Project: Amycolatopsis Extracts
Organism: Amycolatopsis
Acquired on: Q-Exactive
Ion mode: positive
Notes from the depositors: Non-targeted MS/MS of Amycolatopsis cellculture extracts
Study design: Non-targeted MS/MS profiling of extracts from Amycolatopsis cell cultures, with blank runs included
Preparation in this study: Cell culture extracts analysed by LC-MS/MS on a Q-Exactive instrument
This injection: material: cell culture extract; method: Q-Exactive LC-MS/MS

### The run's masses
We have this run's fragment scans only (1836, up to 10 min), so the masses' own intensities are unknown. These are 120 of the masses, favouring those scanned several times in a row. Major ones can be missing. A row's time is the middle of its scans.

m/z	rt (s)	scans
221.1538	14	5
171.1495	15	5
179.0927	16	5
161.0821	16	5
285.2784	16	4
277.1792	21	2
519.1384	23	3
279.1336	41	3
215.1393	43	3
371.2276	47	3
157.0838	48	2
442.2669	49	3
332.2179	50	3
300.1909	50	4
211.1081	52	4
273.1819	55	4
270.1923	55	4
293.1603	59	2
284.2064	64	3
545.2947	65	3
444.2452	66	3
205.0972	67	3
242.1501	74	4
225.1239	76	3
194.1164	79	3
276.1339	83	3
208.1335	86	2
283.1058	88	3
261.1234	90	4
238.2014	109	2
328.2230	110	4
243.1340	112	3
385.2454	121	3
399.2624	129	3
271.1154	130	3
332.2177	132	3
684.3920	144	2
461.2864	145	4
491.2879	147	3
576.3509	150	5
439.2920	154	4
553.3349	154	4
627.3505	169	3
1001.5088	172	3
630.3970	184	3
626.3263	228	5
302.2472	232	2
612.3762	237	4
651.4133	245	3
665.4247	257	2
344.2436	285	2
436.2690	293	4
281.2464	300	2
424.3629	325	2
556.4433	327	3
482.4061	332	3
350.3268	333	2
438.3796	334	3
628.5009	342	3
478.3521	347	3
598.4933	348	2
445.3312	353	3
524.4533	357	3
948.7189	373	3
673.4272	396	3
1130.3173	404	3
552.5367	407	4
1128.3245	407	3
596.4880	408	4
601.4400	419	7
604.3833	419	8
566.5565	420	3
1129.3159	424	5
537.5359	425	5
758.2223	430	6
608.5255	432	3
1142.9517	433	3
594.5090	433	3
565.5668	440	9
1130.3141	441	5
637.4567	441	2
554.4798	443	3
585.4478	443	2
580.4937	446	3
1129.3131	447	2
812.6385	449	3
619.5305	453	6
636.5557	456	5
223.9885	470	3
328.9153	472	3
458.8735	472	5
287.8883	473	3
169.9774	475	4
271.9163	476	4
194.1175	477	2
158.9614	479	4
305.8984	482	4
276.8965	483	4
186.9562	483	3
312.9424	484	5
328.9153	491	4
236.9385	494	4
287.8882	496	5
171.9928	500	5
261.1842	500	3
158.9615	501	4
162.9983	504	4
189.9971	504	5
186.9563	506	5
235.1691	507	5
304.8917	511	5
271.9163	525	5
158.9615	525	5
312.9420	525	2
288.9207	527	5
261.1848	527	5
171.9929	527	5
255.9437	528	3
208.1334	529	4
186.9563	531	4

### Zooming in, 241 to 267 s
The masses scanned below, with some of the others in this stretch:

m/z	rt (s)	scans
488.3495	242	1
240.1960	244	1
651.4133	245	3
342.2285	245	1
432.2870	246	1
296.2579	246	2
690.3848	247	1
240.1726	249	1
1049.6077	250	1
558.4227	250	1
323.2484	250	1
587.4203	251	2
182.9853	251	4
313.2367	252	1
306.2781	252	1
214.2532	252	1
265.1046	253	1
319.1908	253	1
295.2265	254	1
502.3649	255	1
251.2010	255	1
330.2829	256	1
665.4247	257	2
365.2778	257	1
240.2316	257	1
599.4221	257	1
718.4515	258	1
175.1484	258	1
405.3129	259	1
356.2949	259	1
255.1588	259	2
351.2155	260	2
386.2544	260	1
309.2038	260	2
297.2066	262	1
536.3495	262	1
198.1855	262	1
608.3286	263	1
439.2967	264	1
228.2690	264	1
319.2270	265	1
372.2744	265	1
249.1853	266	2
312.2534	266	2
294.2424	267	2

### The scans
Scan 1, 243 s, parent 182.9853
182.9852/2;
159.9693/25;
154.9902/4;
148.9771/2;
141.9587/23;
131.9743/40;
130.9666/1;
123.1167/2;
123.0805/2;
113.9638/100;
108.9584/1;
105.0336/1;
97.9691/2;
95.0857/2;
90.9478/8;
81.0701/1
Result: Likely inorganic or metal-containing ion. Estimated probability 0.80.

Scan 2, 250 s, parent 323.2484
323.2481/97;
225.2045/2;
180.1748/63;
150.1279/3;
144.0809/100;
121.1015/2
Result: Likely formula C22H30N2 ([M+H]+, ion C22H31N2+). Estimated probability 0.80. Likely class: Indoles and derivatives.
Ranked candidates for C22H30N2 [M+H]+: CC1CC2CN3CCc4c([nH]c5ccccc45)C3CC2C(C)C1C 15%; other 85%
Annotated peaks: 323.2481: C22H31N2+ (precursor); 180.1748: C12H22N+; 144.0809: C10H10N+

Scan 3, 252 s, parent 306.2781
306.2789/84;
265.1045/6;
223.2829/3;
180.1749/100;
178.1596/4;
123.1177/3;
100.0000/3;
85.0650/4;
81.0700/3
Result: Ranked ion formulas (unconfirmed): C20H36NO+ 0.41.

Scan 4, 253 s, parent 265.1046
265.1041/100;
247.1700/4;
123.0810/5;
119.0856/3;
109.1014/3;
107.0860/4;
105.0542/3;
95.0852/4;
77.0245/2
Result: Ion formula probably C12H18NaO5+. Estimated probability 0.52.
Annotated peaks: 265.1041: C12H18NaO5+ (precursor); 123.0810: C8H11O+; 119.0856: C9H11+; 109.1014: C8H13+; 107.0860: C8H11+; 105.0542: C4H9O3+; 95.0852: C7H11+

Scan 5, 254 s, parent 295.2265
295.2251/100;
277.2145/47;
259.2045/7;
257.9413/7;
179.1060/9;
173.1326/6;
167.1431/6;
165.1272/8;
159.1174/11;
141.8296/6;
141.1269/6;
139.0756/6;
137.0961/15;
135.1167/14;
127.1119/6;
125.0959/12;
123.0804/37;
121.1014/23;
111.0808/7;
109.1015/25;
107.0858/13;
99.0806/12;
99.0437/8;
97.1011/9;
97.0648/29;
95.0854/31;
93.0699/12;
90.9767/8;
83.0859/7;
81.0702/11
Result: Likely formula C18H30O3 ([M+H]+, ion C18H31O3+). Estimated probability 0.72.
Annotated peaks: 295.2251: C18H31O3+ (precursor); 179.1060: C11H15O2+; 167.1431: C11H19O+; 165.1272: C11H17O+; 159.1174: C12H15+; 141.1269: C9H17O+; 139.0756: C8H11O2+; 137.0961: C9H13O+; 135.1167: C10H15+; 127.1119: C8H15O+; 125.0959: C8H13O+; 123.0804: C8H11O+; 121.1014: C9H13+; 111.0808: C7H11O+; 109.1015: C8H13+; 107.0858: C8H11+; 99.0806: C6H11O+; 99.0437: C5H7O2+; 97.1011: C7H13+; 97.0648: C6H9O+; 95.0854: C7H11+; 93.0699: C7H9+; 83.0859: C6H11+; 81.0702: C6H9+

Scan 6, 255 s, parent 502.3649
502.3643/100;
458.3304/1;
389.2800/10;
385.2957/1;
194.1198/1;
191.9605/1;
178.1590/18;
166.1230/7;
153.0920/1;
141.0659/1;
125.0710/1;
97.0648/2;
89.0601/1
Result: Small ions: 166.1230 C10H16NO+, 141.0659 C6H9N2O2+, 97.0648 C6H9O+.

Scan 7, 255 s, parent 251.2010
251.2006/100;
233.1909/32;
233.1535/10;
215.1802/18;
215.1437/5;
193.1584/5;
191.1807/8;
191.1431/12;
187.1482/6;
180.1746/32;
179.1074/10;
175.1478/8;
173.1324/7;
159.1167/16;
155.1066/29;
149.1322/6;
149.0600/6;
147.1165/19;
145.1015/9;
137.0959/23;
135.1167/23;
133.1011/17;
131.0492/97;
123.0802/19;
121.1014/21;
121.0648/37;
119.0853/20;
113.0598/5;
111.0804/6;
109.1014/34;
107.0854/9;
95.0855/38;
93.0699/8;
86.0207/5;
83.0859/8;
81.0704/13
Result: Ion formula C16H27O2+; adduct and structure open. Estimated probability 1.00.
Annotated peaks: 251.2006: C16H27O2+ (precursor); 233.1909: C16H25O+ (loss of H2O); 215.1802: C16H23+ (loss of 2 H2O); 193.1584: C13H21O+ (loss of C3H6O); 191.1431: C13H19O+ (loss of C3H8O); 187.1482: C14H19+; 179.1074: C11H15O2+ (loss of C5H12); 175.1478: C13H19+ (loss of C3H8O2); 173.1324: C13H17+; 155.1066: C9H15O2+ (loss of C7H12); 149.1322: C11H17+; 147.1165: C11H15+; 137.0959: C9H13O+; 135.1167: C10H15+; 133.1011: C10H13+; 123.0802: C8H11O+; 121.1014: C9H13+; 121.0648: C8H9O+; 119.0853: C9H11+; 113.0598: C6H9O2+; 111.0804: C7H11O+; 109.1014: C8H13+; 107.0854: C8H11+; 95.0855: C7H11+; 93.0699: C7H9+; 83.0859: C6H11+; 81.0704: C6H9+

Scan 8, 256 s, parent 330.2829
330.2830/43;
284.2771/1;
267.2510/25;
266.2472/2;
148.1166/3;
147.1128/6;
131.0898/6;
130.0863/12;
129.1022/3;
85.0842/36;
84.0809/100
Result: Ion formula probably C18H37N2O3+. The selected precursor is its M+1 isotope peak. Estimated probability 0.62.

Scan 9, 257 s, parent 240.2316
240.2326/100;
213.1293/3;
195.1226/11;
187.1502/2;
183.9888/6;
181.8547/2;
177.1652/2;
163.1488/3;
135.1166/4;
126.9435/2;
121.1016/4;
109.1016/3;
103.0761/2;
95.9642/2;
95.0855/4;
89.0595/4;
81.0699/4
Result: Small ions: 109.1016 C8H13+, 95.0855 C7H11+, 81.0699 C6H9+.

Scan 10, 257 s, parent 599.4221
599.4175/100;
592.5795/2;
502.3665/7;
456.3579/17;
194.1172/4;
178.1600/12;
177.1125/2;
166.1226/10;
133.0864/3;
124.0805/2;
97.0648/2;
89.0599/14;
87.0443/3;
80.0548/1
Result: Small ions: 133.0864 C6H13O3+, 97.0648 C6H9O+, 89.0599 C4H9O2+, 87.0443 C4H7O2+. Often a marker: 133.0864 (polyethylene glycol unit), 89.0599 (polyethylene glycol unit); isomers are possible.

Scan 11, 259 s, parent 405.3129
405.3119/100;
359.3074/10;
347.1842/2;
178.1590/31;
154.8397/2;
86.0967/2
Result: Ion formula probably C24H41N2O3+. This scan alone may not settle the call. Estimated probability 0.80.
Ranked candidates: CCCCCCCC1CC(C(=O)Nc2c(C(C)C)cccc2C(C)C)C(=O)O1 as [M+NH4]+ 8%; CCCCCCCCC(C)OC(=O)NC(=O)Nc1c(C(C)C)cccc1C(C)C as [M+H]+ 5%; CCCCCCC1CCC(C(=O)Nc2c(C(C)C)cccc2C(C)C)C(=O)O1 as [M+NH4]+ 3%; other 84%
Annotated peaks: 405.3119: C24H41N2O3+ (precursor); 359.3074: C23H39N2O+ (loss of CH2O2); 178.1590: C12H20N+; 86.0967: C5H12N+

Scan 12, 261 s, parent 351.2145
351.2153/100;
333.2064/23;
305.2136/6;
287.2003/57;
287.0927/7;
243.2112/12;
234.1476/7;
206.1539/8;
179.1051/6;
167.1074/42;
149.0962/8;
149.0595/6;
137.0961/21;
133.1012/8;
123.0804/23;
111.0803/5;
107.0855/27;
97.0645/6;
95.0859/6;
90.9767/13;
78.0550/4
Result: Ion formula probably C18H32NaO5+. The call may need more than this one scan. Estimated probability 0.64.
Annotated peaks: 351.2153: C18H32NaO5+ (precursor); 179.1051: C9H16NaO2+; 167.1074: C10H15O2+; 149.0962: C10H13O+; 149.0595: C9H9O2+; 137.0961: C9H13O+; 133.1012: C10H13+; 123.0804: C8H11O+; 111.0803: C7H11O+; 107.0855: C8H11+; 97.0645: C6H9O+; 95.0859: C7H11+

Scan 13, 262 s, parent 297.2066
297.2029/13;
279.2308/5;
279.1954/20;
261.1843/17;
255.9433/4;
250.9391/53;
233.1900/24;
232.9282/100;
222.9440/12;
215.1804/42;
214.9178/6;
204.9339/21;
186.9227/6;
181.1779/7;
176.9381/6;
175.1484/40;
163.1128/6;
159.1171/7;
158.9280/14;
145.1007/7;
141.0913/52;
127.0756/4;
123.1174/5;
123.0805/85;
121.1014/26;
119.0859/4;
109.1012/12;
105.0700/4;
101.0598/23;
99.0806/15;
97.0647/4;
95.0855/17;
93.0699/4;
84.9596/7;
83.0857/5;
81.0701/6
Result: Ion formula C17H29O4+; adduct and structure open. Estimated probability 0.99.
Annotated peaks: 297.2029: C17H29O4+ (precursor); 279.1954: C17H27O3+ (loss of H2O); 261.1843: C17H25O2+ (loss of 2 H2O); 233.1900: C16H25O+ (loss of CH2O2 + H2O); 215.1804: C16H23+; 175.1484: C13H19+; 163.1128: C11H15O+; 159.1171: C12H15+; 145.1007: C11H13+; 141.0913: C8H13O2+; 127.0756: C7H11O2+; 123.1174: C9H15+; 123.0805: C8H11O+; 121.1014: C9H13+; 119.0859: C9H11+; 109.1012: C8H13+; 105.0700: C8H9+; 101.0598: C5H9O2+; 99.0806: C6H11O+; 95.0855: C7H11+; 83.0857: C6H11+; 81.0701: C6H9+

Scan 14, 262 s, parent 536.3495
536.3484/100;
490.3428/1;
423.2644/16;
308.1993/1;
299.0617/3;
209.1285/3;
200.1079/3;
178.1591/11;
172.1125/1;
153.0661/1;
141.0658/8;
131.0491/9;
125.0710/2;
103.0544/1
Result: Small ions: 141.0658 C6H9N2O2+, 125.0710 C6H9N2O+. Ranked ion formulas (unconfirmed): C32H46N3O4+ 0.28.

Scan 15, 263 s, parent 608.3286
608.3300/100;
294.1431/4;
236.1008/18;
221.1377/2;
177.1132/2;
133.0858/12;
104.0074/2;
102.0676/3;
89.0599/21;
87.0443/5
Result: Ion formula probably C32H47N3NaO7+. Another ion of the same compound would help confirm this. Estimated probability 0.63.
Annotated peaks: 608.3300: C32H47N3NaO7+ (precursor); 294.1431: C12H21N3NaO4+; 236.1008: C9H15N3NaO3+; 87.0443: C4H7O2+

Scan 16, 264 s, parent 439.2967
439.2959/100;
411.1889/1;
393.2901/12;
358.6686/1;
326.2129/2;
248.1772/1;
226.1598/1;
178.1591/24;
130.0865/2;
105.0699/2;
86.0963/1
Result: Mass differences fit CH2O2 to 393.2901. Ranked ion formulas (unconfirmed): C27H39N2O3+ 0.87. The first would be C27H38N2O3 as [M+H]+. If C27H39N2O3+: assigned ions: 393.2901 C26H37N2O+, 326.2129 C21H28NO2+, 178.1591 C12H20N+, 130.0865 C6H12NO2+, 105.0699 C8H9+.

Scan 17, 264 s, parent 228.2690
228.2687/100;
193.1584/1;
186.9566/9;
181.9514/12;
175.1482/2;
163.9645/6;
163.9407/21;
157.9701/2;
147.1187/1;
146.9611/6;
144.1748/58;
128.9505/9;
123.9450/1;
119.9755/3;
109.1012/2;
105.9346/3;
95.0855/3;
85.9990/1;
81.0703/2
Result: Ion formula C15H34N+; adduct and structure open.

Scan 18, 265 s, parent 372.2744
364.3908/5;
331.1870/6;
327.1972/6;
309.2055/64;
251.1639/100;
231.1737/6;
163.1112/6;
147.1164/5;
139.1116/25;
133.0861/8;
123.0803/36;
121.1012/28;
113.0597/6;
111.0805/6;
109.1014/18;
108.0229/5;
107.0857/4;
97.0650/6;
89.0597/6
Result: Likely formula C20H34O5 ([M+NH4]+, ion C20H38NO5+). Estimated probability 0.76.
Annotated peaks: 309.2055: C18H29O4+; 163.1112: C11H15O+; 147.1164: C11H15+; 139.1116: C9H15O+; 123.0803: C8H11O+; 121.1012: C9H13+; 113.0597: C6H9O2+; 111.0805: C7H11O+; 109.1014: C8H13+; 107.0857: C8H11+; 97.0650: C6H9O+

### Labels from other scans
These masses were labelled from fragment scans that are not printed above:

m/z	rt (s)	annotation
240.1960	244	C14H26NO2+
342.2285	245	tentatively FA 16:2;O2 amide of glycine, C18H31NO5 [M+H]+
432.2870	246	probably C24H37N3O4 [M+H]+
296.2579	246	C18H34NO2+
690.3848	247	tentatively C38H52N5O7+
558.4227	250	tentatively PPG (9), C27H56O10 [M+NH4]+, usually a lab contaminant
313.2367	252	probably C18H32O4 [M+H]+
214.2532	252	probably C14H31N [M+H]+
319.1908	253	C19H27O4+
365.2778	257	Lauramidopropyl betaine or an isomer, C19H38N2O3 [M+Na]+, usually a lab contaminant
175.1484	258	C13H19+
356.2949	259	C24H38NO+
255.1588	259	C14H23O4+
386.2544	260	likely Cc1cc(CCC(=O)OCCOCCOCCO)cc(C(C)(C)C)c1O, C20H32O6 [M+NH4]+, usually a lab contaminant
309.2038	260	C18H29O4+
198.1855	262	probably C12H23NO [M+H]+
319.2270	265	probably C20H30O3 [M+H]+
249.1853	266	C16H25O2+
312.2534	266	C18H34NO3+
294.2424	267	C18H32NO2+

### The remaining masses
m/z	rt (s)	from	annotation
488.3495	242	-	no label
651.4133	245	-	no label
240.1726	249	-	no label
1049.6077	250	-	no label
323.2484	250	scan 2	probably C22H30N2 [M+H]+
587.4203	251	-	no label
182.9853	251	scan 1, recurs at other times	probably an inorganic or metal-containing ion (perhaps background, or a peak's tail)
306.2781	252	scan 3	no label
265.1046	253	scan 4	tentatively C12H18NaO5+
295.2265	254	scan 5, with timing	probably [M+H-H2O]+ of the molecule that gives 313.2367 (C18H32O4)
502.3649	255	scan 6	no label
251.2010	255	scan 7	C16H27O2+
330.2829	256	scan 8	perhaps an isotope peak of C18H37N2O3+
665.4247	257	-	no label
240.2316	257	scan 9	no label
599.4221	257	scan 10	no label
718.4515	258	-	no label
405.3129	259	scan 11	tentatively C24H41N2O3+
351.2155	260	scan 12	tentatively C18H32NaO5+
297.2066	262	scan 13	C17H29O4+
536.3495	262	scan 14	no label
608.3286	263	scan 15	tentatively C32H47N3NaO7+
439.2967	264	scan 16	no label
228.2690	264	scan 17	probably C15H34N+
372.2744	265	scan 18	probably C20H34O5 [M+NH4]+

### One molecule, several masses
- At 252 s, 2 masses probably come from one molecule, C18H32O4: 313.2367 [M+H]+ and 295.2265 [M+H-H2O]+.